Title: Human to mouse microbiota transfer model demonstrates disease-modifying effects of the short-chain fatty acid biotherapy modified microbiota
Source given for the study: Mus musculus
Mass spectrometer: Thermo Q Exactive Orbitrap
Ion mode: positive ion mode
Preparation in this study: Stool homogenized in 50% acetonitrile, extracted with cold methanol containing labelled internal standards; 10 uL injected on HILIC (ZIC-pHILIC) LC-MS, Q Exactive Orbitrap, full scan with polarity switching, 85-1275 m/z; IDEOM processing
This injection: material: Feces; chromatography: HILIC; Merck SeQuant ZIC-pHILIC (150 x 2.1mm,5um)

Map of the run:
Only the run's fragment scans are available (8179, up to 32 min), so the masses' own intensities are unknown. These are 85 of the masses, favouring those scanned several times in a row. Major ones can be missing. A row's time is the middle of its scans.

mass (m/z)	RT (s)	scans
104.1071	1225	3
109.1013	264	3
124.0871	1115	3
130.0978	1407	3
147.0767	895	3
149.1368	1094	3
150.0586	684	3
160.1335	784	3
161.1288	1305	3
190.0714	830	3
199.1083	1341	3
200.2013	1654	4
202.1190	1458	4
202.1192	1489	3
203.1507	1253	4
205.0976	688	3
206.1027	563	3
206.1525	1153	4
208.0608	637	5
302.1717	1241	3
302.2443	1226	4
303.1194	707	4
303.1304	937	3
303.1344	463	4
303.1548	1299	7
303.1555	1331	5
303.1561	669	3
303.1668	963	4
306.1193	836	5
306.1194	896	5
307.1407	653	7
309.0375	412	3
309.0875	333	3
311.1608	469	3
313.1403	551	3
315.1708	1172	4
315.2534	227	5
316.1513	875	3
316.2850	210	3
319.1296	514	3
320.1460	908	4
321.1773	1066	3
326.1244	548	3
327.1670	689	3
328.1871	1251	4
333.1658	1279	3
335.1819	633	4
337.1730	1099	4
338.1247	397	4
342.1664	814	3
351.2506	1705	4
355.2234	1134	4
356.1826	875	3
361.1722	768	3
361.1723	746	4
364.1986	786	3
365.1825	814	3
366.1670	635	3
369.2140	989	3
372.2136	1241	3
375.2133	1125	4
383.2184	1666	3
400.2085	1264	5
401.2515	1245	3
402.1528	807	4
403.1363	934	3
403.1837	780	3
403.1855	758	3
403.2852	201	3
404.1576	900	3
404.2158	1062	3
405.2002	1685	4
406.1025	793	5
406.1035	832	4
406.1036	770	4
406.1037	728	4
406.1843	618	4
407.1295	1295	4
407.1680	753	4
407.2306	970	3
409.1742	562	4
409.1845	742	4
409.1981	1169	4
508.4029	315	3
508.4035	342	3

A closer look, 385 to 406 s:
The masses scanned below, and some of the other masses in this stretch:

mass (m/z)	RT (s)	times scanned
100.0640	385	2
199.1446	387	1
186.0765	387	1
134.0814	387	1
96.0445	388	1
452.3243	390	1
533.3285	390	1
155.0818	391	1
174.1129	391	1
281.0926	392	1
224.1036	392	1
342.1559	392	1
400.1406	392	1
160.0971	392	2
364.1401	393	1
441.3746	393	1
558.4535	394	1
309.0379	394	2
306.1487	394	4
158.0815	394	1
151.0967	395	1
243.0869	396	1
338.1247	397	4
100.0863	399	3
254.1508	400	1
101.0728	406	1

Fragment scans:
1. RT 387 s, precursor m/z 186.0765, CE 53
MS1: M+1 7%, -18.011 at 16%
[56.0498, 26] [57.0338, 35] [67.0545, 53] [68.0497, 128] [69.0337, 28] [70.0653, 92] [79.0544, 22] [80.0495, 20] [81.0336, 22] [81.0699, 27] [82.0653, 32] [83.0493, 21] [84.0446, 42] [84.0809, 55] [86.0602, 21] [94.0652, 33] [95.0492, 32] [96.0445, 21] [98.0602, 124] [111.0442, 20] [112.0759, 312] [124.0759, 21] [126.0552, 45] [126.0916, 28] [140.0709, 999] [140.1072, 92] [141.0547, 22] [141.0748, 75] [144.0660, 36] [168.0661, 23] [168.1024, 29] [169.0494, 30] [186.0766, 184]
Composition C8H12NO4+; not identified further. (p = 1.00).
Ranked candidates for C8H11NO4 [M+H]+: 1-(2-oxopropanoyl)pyrrolidine-2-carboxylic acid, CC(=O)C(=O)N1CCCC1C(=O)O, p=0.23 | other, p=0.77
Fragment ions: 186.0766 C8H12NO4+ precursor | 140.0709 C7H10NO2+ | 126.0552 C6H8NO2+ | 112.0759 C6H10NO+ | 98.0602 C5H8NO+ | 84.0809 C5H10N+ | 84.0446 C4H6NO+ | 70.0653 C4H8N+ | 68.0497 C4H6N+ | 67.0545 C5H7+

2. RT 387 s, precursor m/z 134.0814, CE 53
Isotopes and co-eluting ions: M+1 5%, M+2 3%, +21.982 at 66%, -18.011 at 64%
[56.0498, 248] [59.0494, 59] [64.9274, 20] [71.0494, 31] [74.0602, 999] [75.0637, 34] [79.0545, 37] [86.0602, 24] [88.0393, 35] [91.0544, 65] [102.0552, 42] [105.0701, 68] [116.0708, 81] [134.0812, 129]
C5H12NO3+; most likely C5H11NO3 as [M+H]+. No structure assigned. (p = 0.95). Class: Carboxylic acids and derivatives.
Ranked candidates for C5H11NO3 [M+H]+: methyl (2S)-2-amino-4-hydroxybutanoate, COC(=O)C(N)CCO (in silico), p=0.13 | methyl (2S,3S)-2-amino-3-hydroxybutanoate, COC(=O)C(N)C(C)O, p=0.05 | other, p=0.82
Fragment ions: 134.0812 C5H12NO3+ precursor | 116.0708 C5H10NO2+ | 102.0552 C4H8NO2+ | 74.0602 C3H8NO+ | 59.0494 C3H7O+ | 56.0498 C3H6N+

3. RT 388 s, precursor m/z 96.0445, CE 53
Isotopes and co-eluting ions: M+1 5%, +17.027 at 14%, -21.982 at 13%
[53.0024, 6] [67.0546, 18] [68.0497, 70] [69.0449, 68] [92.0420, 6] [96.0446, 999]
Ion formula probably C5H6NO+. Possibly formed in the source.

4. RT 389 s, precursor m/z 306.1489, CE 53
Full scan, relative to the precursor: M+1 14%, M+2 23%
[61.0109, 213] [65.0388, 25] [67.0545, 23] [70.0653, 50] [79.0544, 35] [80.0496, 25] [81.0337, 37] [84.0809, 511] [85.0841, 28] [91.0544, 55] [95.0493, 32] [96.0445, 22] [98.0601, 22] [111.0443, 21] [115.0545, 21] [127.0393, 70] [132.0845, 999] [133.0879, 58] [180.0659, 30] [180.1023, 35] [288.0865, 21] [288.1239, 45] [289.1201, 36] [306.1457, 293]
Ion formula probably C12H24N3O4S+. (p = 0.56).
Fragment ions: 306.1457 C12H24N3O4S+ precursor | 132.0845 C6H14NS+ | 127.0393 C6H7O3+ | 91.0544 C7H7+ | 84.0809 C5H10N+ | 70.0653 C4H8N+ | 61.0109 C2H5S+

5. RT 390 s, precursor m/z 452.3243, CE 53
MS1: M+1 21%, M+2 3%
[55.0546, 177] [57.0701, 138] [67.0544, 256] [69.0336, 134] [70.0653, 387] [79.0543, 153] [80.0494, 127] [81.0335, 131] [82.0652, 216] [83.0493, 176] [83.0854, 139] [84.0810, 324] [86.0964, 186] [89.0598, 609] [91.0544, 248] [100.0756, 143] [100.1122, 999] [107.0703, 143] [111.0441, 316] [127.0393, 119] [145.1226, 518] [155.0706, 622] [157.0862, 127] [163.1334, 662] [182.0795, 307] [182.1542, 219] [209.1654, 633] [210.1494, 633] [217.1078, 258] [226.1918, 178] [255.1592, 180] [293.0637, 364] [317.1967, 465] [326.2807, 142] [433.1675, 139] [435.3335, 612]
By mass alone: 163.1334 C8H19O3+, 157.0862 C8H13O3+, 155.0706 C8H11O3+, 145.1226 C8H17O2+, 127.0393 C6H7O3+, 111.0441 C6H7O2+, 107.0703 C4H11O3+, 100.1122 C6H14N+, 100.0756 C5H10NO+, 91.0544 C7H7+, 89.0598 C4H9O2+, 86.0964 C5H12N+, 84.0810 C5H10N+, 83.0854 C6H11+, 83.0493 C5H7O+, 82.0652 C5H8N+, 81.0335 C5H5O+, 80.0494 C5H6N+, 79.0543 C6H7+, 70.0653 C4H8N+, 69.0336 C4H5O+, 67.0544 C5H7+, 57.0701 C4H9+, 55.0546 C4H7+. Possible markers: 91.0544 (benzyl or tropylium), 89.0598 (polyethylene glycol unit), 86.0964 (leucine or isoleucine immonium). No formula scored well. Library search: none.

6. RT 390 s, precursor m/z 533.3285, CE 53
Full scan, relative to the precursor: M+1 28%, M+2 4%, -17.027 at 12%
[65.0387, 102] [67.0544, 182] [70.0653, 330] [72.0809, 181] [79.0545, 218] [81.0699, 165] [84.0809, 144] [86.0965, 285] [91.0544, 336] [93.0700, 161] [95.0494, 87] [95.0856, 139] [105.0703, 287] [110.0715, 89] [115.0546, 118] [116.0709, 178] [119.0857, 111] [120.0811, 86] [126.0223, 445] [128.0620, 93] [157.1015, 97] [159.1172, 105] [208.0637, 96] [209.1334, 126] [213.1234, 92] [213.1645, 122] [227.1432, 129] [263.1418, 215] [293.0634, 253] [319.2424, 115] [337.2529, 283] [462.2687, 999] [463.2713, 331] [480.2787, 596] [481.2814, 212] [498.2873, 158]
By mass alone: 159.1172 C12H15+, 157.1015 C12H13+, 120.0811 C8H10N+, 119.0857 C9H11+, 116.0709 C5H10NO2+, 115.0546 C9H7+, 110.0715 C5H8N3+, 105.0703 C8H9+, 95.0856 C7H11+, 95.0494 C6H7O+, 93.0700 C7H9+, 91.0544 C7H7+, 86.0965 C5H12N+, 84.0809 C5H10N+, 81.0699 C6H9+, 79.0545 C6H7+, 72.0809 C4H10N+, 70.0653 C4H8N+, 67.0544 C5H7+, 65.0387 C5H5+. Possible markers: 91.0544 (benzyl or tropylium), 86.0965 (leucine or isoleucine immonium), 70.0653 (proline immonium). No formula scored well. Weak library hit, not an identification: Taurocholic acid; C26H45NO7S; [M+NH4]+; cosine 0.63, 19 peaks.

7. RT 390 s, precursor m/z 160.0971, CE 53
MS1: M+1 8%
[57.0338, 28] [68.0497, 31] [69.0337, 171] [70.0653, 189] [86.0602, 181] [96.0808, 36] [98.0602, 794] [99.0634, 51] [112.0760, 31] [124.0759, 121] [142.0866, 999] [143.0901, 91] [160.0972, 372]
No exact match. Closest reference: N-methyldeoxynojirimycin, CN1CC(O)C(O)C(O)C1CO ([M+H]+ 178.1074), shifted by -18.0106 (-H2O). That gives C7H14NO3+. The formula is firmer than the structure.
Fragment ions: 160.0972 C7H14NO3+ precursor | 142.0866 C7H12NO2+ | 124.0759 C7H10NO+ | 112.0760 C6H10NO+ | 98.0602 C5H8NO+ | 96.0808 C6H10N+ | 86.0602 C4H8NO+ | 70.0653 C4H8N+ | 69.0337 C4H5O+ | 68.0497 C4H6N+ | 57.0338 C3H5O+

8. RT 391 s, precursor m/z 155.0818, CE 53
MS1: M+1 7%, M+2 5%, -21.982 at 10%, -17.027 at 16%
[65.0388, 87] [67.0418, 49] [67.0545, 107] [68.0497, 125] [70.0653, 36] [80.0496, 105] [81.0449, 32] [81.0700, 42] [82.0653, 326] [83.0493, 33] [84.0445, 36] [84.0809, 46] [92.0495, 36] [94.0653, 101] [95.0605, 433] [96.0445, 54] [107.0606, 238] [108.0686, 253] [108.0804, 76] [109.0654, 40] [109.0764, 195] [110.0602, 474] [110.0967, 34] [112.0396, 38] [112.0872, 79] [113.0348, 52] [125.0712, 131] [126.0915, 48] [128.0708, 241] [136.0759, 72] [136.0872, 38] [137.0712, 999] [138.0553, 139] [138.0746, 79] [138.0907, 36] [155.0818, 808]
C7H11N2O2+; most likely C7H10N2O2 as [M+H]+. No structure assigned. (p = 0.95).
Fragment ions: 155.0818 C7H11N2O2+ precursor | 138.0553 C7H8NO2+ | 137.0712 C7H9N2O+ | 128.0708 C6H10NO2+ | 125.0712 C6H9N2O+ | 113.0348 C4H5N2O2+ | 110.0602 C6H8NO+ | 109.0764 C6H9N2+ | 108.0686 C6H8N2+• | 107.0606 C6H7N2+ | 96.0445 C5H6NO+ | 95.0605 C5H7N2+ | 94.0653 C6H8N+ | 84.0809 C5H10N+ | 82.0653 C5H8N+ | 81.0700 C6H9+ | 80.0496 C5H6N+ | 68.0497 C4H6N+ | 67.0545 C5H7+ | 65.0388 C5H5+

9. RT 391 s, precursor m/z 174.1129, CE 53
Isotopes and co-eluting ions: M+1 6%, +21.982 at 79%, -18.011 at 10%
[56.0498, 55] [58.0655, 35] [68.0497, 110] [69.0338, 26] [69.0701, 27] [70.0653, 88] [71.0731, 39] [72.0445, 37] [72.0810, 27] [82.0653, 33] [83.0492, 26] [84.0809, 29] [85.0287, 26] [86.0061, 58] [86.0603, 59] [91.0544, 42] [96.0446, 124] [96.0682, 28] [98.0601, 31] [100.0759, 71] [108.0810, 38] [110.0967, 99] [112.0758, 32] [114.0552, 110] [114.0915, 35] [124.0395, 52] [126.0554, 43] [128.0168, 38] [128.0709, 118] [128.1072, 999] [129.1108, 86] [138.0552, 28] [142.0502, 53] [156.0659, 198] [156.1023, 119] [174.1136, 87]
C8H16NO3+; most likely C8H15NO3 as [M+H]+. No structure assigned. (p = 0.92). Class: Carboxylic acids and derivatives.
Fragment ions: 174.1136 C8H16NO3+ precursor | 156.1023 C8H14NO2+ | 128.1072 C7H14NO+ | 128.0709 C6H10NO2+ | 126.0554 C6H8NO2+ | 114.0552 C5H8NO2+ | 110.0967 C7H12N+ | 100.0759 C5H10NO+ | 96.0446 C5H6NO+ | 91.0544 C7H7+ | 86.0603 C4H8NO+ | 70.0653 C4H8N+ | 68.0497 C4H6N+ | 56.0498 C3H6N+

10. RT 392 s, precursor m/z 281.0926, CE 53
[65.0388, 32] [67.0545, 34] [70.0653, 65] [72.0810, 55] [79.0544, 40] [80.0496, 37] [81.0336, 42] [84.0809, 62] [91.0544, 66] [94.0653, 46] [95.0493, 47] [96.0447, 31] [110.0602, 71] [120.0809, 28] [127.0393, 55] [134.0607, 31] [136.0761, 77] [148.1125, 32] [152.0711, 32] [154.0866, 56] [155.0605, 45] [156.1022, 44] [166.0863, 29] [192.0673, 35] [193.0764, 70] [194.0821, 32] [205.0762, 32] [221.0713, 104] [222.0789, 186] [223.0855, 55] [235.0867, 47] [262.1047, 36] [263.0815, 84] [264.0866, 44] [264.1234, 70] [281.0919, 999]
C16H13N2O3+; most likely C16H12N2O3 as [M+H]+. No structure assigned. (p = 0.76) The spectrum may be mixed.
Fragment ions: 281.0919 C16H13N2O3+ precursor | 263.0815 C16H11N2O2+ | 235.0867 C15H11N2O+ | 222.0789 C14H10N2O+• | 221.0713 C14H9N2O+ | 205.0762 C14H9N2+ | 193.0764 C13H9N2+ | 155.0605 C10H7N2+ | 134.0607 C8H8NO+ | 127.0393 C6H7O3+ | 110.0602 C6H8NO+ | 96.0447 C5H6NO+ | 95.0493 C6H7O+ | 94.0653 C6H8N+ | 91.0544 C7H7+ | 81.0336 C5H5O+ | 80.0496 C5H6N+ | 79.0544 C6H7+ | 67.0545 C5H7+ | 65.0388 C5H5+

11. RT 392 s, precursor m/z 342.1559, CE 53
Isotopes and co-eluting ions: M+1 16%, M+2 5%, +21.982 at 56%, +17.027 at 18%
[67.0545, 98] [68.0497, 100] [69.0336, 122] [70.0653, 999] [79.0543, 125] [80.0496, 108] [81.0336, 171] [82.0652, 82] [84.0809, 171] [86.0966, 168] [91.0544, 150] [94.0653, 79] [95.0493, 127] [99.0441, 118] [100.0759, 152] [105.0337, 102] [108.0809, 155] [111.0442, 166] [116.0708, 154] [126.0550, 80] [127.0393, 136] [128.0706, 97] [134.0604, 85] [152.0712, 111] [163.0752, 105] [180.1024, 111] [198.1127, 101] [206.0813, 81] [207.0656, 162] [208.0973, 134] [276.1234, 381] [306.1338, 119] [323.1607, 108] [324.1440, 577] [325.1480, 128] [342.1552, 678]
C16H24NO7+; most likely C16H23NO7 as [M+H]+. No structure assigned. (p = 0.78).
Fragment ions: 342.1552 C16H24NO7+ precursor | 324.1440 C16H22NO6+ | 306.1338 C16H20NO5+ | 276.1234 C15H18NO4+ | 208.0973 C11H14NO3+ | 207.0656 C11H11O4+ | 206.0813 C11H12NO3+ | 198.1127 C10H16NO3+ | 180.1024 C10H14NO2+ | 163.0752 C10H11O2+ | 152.0712 C8H10NO2+ | 134.0604 C8H8NO+ | 128.0706 C6H10NO2+ | 127.0393 C6H7O3+ | 126.0550 C6H8NO2+ | 116.0708 C5H10NO2+ | 111.0442 C6H7O2+ | 108.0809 C7H10N+ | 105.0337 C7H5O+ | 100.0759 C5H10NO+ | 99.0441 C5H7O2+ | 95.0493 C6H7O+ | 94.0653 C6H8N+ | 91.0544 C7H7+ | 86.0966 C5H12N+ | 84.0809 C5H10N+ | 82.0652 C5H8N+ | 81.0336 C5H5O+ | 80.0496 C5H6N+ | 79.0543 C6H7+ | 70.0653 C4H8N+ | 69.0336 C4H5O+ | 68.0497 C4H6N+ | 67.0545 C5H7+

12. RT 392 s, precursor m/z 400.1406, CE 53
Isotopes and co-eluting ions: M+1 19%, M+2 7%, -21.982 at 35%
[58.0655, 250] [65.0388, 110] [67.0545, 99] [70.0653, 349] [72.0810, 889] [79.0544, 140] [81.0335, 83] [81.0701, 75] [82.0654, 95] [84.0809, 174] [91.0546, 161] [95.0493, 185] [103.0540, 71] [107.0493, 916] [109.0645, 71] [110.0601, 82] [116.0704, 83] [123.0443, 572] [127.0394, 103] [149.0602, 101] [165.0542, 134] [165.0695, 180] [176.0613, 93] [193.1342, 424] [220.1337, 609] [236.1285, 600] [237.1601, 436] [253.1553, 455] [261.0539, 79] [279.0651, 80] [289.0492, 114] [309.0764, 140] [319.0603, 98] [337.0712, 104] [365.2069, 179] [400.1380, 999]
Precursor loses C3H9NO2 to 309.0764. By mass alone: 127.0394 C6H7O3+, 123.0443 C7H7O2+, 116.0704 C5H10NO2+, 110.0601 C6H8NO+, 109.0645 C7H9O+, 107.0493 C7H7O+, 103.0540 C8H7+, 95.0493 C6H7O+, 91.0546 C7H7+, 84.0809 C5H10N+, 82.0654 C5H8N+, 81.0701 C6H9+, 81.0335 C5H5O+, 79.0544 C6H7+, 72.0810 C4H10N+, 70.0653 C4H8N+, 67.0545 C5H7+, 65.0388 C5H5+, 58.0655 C3H8N+. Possible markers: 91.0546 (benzyl or tropylium), 84.0809 (lysine or pipecolate immonium), 70.0653 (proline immonium). No formula scored well. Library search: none.

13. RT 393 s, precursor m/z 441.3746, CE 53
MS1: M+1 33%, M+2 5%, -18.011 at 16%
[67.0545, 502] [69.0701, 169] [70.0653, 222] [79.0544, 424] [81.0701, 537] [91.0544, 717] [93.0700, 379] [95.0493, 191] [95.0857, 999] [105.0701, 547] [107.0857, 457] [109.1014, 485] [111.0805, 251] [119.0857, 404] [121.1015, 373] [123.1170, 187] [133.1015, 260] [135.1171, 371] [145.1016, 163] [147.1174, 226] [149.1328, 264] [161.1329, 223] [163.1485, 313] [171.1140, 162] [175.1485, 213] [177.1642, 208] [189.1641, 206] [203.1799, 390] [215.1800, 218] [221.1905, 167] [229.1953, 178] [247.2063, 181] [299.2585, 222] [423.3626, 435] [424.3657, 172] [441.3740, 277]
The ion is best explained as C30H49O2+.
Fragment ions: 441.3740 C30H49O2+ precursor | 423.3626 C30H47O+ | 247.2063 C17H27O+ | 229.1953 C17H25+ | 221.1905 C15H25O+ | 215.1800 C16H23+ | 203.1799 C15H23+ | 189.1641 C14H21+ | 177.1642 C13H21+ | 175.1485 C13H19+ | 163.1485 C12H19+ | 161.1329 C12H17+ | 149.1328 C11H17+ | 147.1174 C11H15+ | 145.1016 C11H13+ | 135.1171 C10H15+ | 133.1015 C10H13+ | 123.1170 C9H15+ | 121.1015 C9H13+ | 119.0857 C9H11+ | 111.0805 C7H11O+ | 109.1014 C8H13+ | 107.0857 C8H11+ | 105.0701 C8H9+ | 95.0857 C7H11+ | 95.0493 C6H7O+ | 93.0700 C7H9+ | 91.0544 C7H7+ | 81.0701 C6H9+ | 79.0544 C6H7+ | 69.0701 C5H9+ | 67.0545 C5H7+

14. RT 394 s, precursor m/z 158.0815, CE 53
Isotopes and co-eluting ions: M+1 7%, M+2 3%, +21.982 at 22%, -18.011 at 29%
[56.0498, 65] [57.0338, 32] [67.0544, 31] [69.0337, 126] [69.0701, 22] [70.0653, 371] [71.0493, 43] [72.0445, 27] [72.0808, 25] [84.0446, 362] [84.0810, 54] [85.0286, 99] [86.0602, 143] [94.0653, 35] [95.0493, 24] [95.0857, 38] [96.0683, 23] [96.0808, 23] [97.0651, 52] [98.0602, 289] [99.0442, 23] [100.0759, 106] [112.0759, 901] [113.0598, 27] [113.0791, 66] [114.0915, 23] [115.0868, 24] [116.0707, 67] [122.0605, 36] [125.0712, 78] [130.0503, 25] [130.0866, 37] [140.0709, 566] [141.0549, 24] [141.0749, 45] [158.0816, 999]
C7H12NO3+; most likely C7H11NO3 as [M+H]+. No structure assigned. (p = 0.85).
Ranked candidates for C7H11NO3 [M+H]+: N-acetylproline, CC(=O)N1CCCC1C(=O)O, p=0.17 | 4-amino-5-oxohept-6-enoic acid, C=CC(=O)C(N)CCC(=O)O, p=0.09 | 2-amino-5-oxohept-6-enoic acid, C=CC(=O)CCC(N)C(=O)O, p=0.08 | other, p=0.66
Fragment ions: 158.0816 C7H12NO3+ precursor | 140.0709 C7H10NO2+ | 130.0866 C6H12NO2+ | 116.0707 C5H10NO2+ | 112.0759 C6H10NO+ | 100.0759 C5H10NO+ | 98.0602 C5H8NO+ | 97.0651 C6H9O+ | 86.0602 C4H8NO+ | 85.0286 C4H5O2+ | 84.0810 C5H10N+ | 84.0446 C4H6NO+ | 71.0493 C4H7O+ | 70.0653 C4H8N+ | 69.0337 C4H5O+ | 56.0498 C3H6N+

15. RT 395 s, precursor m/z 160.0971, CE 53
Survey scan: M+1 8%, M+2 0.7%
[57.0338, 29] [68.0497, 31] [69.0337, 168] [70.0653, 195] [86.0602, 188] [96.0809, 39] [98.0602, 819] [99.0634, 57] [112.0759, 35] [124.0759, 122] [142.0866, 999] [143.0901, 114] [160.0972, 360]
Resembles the [M+H]+ spectrum of N-methyldeoxynojirimycin (CN1CC(O)C(O)C(O)C1CO, m/z 178.1074); the precursor differs by -H2O. That gives C7H14NO3+. Treat the relationship as a lead only.
Fragment ions: 160.0972 C7H14NO3+ precursor | 142.0866 C7H12NO2+ | 124.0759 C7H10NO+ | 112.0759 C6H10NO+ | 98.0602 C5H8NO+ | 96.0809 C6H10N+ | 86.0602 C4H8NO+ | 70.0653 C4H8N+ | 69.0337 C4H5O+ | 68.0497 C4H6N+ | 57.0338 C3H5O+

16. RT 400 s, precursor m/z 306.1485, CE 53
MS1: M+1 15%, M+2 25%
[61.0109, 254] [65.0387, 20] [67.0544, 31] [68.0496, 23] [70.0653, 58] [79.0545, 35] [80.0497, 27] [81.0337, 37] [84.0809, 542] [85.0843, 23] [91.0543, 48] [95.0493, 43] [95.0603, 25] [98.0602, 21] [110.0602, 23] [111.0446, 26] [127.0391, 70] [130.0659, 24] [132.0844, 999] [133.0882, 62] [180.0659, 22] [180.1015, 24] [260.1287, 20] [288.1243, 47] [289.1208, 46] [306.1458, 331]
Ion formula probably C12H24N3O4S+. (p = 0.56).
Fragment ions: 306.1458 C12H24N3O4S+ precursor | 132.0844 C6H14NS+ | 127.0391 C6H7O3+ | 95.0493 C6H7O+ | 91.0543 C7H7+ | 84.0809 C5H10N+ | 70.0653 C4H8N+ | 61.0109 C2H5S+

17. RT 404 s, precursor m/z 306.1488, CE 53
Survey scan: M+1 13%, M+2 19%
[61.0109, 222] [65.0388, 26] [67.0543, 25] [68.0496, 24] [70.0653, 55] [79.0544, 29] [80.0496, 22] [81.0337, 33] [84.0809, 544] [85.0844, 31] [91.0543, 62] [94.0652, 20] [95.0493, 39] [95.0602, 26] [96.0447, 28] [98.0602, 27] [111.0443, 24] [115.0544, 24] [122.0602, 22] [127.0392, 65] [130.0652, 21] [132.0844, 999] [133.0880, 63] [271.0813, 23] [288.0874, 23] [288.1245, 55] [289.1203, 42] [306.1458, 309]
Ion formula probably C12H24N3O4S+. (p = 0.56).
Fragment ions: 306.1458 C12H24N3O4S+ precursor | 132.0844 C6H14NS+ | 127.0392 C6H7O3+ | 91.0543 C7H7+ | 84.0809 C5H10N+ | 70.0653 C4H8N+ | 61.0109 C2H5S+

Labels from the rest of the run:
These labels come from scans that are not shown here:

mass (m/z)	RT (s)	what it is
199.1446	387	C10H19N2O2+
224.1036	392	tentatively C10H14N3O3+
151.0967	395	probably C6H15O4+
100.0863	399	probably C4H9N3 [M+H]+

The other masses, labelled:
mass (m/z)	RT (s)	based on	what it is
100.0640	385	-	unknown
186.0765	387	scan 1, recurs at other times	C8H12NO4+ (perhaps background, or a peak's tail)
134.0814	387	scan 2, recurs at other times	probably C5H11NO3 [M+H]+ (perhaps background, or a peak's tail)
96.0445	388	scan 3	tentatively C5H6NO+
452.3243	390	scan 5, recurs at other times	unknown (perhaps background, or a peak's tail)
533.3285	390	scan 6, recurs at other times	unknown (perhaps background, or a peak's tail)
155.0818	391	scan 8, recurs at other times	probably C7H10N2O2 [M+H]+ (perhaps background, or a peak's tail)
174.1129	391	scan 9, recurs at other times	probably C8H15NO3 [M+H]+ (perhaps background, or a peak's tail)
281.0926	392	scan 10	probably C16H12N2O3 [M+H]+ (the spectrum may be mixed)
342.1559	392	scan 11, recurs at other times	probably C16H23NO7 [M+H]+ (perhaps background, or a peak's tail)
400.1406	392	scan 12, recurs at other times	unknown (perhaps background, or a peak's tail)
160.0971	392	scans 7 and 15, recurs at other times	C7H14NO3+ (perhaps background, or a peak's tail)
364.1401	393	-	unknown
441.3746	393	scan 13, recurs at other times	C30H49O2+ (perhaps background, or a peak's tail)
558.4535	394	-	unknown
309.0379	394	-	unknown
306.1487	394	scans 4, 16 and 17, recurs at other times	tentatively C12H24N3O4S+ (perhaps background, or a peak's tail)
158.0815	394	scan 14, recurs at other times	probably C7H11NO3 [M+H]+ (perhaps background, or a peak's tail)
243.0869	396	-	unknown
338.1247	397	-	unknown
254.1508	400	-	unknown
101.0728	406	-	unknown